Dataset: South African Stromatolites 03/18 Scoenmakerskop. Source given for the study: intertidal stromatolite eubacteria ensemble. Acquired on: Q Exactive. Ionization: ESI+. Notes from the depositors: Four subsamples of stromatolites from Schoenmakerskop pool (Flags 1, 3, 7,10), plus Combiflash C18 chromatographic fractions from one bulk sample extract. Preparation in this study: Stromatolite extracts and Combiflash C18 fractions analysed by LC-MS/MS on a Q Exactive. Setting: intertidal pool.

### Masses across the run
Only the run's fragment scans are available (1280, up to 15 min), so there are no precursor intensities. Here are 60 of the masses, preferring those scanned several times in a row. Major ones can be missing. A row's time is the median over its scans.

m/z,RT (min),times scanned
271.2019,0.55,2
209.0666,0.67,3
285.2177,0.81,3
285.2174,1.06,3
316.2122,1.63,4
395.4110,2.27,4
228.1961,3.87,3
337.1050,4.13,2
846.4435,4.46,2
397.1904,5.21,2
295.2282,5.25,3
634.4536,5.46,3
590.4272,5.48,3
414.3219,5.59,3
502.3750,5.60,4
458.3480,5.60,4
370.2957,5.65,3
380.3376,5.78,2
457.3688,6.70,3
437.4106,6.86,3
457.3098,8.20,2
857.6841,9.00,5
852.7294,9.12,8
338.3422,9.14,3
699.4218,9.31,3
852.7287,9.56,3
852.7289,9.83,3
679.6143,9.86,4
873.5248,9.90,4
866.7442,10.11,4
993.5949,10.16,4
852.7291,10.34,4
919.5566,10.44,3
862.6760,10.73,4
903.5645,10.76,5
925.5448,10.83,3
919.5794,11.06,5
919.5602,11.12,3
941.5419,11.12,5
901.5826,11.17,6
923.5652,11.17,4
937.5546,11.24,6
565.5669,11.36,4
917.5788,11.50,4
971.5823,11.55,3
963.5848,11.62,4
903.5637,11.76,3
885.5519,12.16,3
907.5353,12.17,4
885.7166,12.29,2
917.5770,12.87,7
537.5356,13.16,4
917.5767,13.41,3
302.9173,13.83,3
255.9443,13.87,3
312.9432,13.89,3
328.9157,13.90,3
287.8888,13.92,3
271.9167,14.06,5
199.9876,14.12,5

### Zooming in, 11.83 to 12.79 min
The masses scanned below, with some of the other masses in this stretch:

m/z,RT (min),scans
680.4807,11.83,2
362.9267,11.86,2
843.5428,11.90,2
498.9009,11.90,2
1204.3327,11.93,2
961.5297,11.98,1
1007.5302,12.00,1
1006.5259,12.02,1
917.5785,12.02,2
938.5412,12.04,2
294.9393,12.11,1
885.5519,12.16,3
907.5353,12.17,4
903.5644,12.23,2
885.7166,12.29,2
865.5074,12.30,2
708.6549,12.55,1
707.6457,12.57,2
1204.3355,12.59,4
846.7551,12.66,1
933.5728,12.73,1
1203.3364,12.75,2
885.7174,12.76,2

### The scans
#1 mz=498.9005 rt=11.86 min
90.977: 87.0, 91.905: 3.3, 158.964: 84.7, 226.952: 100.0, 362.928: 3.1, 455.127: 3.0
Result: Reads as salt cluster ion. (p = 0.96)

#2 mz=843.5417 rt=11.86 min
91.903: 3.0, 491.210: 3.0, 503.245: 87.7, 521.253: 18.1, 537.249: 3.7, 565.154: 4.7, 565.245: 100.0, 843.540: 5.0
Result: Ion formula probably C53H71N4O5+. (p = 0.54).
Fragment ions:
- 843.540: precursor
- 565.245: C33H33N4O5+
- 503.245: C32H31N4O2+

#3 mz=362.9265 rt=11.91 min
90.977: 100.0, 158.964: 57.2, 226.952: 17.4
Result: Reads as salt cluster ion. (p = 0.94)

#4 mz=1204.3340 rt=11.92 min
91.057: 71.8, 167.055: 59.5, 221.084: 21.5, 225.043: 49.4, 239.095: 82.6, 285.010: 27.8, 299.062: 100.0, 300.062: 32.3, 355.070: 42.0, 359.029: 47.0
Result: Reads as siloxane background ion. (p = 0.95)

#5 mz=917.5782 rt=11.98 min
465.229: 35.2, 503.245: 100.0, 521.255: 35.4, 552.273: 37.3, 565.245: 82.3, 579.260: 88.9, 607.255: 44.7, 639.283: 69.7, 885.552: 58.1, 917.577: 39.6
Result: Ion formula probably C56H77N4O7+. (p = 0.54).
Fragment ions:
- 917.577: precursor
- 885.552: C55H73N4O6+ (loss of CH4O)
- 639.283: C36H39N4O7+
- 607.255: C35H35N4O6+
- 579.260: C34H35N4O5+
- 565.245: C33H33N4O5+
Candidates for C56H76N4O7 [M+H]+, with the chance of each:
- C=Cc1c(C)c2cc3nc(c4c5nc(cc6[nH]c(cc1[nH]2)c(C)c6CC)C(C)=C5C(=O)OC4(OC)C(=O)OC)C(CCC(=O)OCC=C(C)CCCC(C)CCCC(C)CCCC(C)C)C3C: 27%
- C=Cc1c2[nH]c(c1C)C=C1N=C(C(=C(O)C(=O)OC)C3=NC(=CC4=NC(=C2)C(C)=C4CC)C(C)=C3C(=O)OC)C(CCC(=O)OCC=C(C)CCCC(C)CCCC(C)CCCC(C)C)C1C: 4%
- not listed: 69%

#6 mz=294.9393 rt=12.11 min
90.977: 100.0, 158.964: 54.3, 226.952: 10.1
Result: Reads as salt cluster ion. (p = 0.80)

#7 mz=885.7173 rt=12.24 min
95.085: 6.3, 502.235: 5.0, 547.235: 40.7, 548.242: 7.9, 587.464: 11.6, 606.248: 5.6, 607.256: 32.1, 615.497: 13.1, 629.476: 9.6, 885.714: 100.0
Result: Low-mass fragments fit 95.085 C7H11+.

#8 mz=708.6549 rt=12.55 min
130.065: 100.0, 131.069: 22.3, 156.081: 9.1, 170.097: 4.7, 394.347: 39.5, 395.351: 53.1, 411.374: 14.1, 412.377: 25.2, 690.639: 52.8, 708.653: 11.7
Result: Low-mass fragments fit 156.081 C11H10N+, 130.065 C9H8N+. Commonly read as 130.065 (indole methylene), though other structures fit.

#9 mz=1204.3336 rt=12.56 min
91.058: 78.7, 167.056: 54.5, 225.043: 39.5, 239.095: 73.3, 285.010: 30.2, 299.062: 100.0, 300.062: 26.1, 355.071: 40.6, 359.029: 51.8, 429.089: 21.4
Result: Reads as siloxane background ion. (p = 0.95)

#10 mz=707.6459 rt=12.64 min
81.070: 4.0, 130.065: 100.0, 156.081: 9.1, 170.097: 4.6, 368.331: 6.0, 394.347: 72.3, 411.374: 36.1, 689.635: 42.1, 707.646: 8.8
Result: C47H83N2O2+ fits the precursor's mass; [M+H]+ of C47H82N2O2. Structure not assigned.
Fragment ions:
- 707.646: precursor
- 689.635: C47H81N2O+ (loss of H2O)
- 411.374: C28H47N2+
- 394.347: C28H44N+
- 368.331: C26H42N+
- 170.097: C12H12N+
- 156.081: C11H10N+
- 130.065: C9H8N+
- 81.070: C6H9+

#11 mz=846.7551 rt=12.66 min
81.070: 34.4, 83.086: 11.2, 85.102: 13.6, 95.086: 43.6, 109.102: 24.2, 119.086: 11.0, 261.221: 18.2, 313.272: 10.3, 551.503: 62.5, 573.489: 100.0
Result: triacylglycerol; TG 50:3; C53H96O6; [M+NH4]+. Sum composition; the individual chains are not resolved.
Fragment ions:
- 573.489: C37H65O4+
- 551.503: C35H67O4+
- 261.221: C18H29O+
- 119.086: C9H11+
- 109.102: C8H13+
- 95.086: C7H11+
- 85.102: C6H13+
- 83.086: C6H11+
- 81.070: C6H9+

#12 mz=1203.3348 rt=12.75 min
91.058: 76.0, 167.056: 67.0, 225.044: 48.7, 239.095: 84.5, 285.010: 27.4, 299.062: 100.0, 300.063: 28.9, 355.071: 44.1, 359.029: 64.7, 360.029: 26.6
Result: Reads as siloxane background ion. (p = 0.95)

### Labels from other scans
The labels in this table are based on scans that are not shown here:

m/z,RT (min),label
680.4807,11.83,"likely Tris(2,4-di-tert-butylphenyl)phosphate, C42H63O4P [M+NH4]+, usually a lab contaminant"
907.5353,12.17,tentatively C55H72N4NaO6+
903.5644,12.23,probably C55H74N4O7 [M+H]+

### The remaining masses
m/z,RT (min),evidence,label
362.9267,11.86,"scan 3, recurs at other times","probably a salt cluster ion (perhaps background, or a peak's tail)"
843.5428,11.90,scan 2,tentatively C53H71N4O5+
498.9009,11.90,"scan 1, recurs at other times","probably a salt cluster ion (perhaps background, or a peak's tail)"
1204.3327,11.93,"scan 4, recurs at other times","probably a siloxane background ion (perhaps background, or a peak's tail)"
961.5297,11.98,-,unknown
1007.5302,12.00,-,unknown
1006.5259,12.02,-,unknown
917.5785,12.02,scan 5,tentatively C56H77N4O7+
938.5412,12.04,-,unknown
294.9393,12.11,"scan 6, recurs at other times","probably a salt cluster ion (perhaps background, or a peak's tail)"
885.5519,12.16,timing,probably [M+H-H2O]+ of the molecule that gives 903.5644 (C55H74N4O7)
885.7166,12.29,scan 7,unknown
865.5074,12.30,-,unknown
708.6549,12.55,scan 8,unknown
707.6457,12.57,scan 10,probably C47H82N2O2 [M+H]+
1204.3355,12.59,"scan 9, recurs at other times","probably a siloxane background ion (perhaps background, or a peak's tail)"
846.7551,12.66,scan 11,"TG 50:3, C53H96O6 [M+NH4]+"
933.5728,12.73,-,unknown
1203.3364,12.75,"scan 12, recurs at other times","probably a siloxane background ion (perhaps background, or a peak's tail)"
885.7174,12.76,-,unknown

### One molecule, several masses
- At 12.23 min, 2 masses probably come from one molecule, C55H74N4O7: 903.5644 [M+H]+ and 885.5519 [M+H-H2O]+.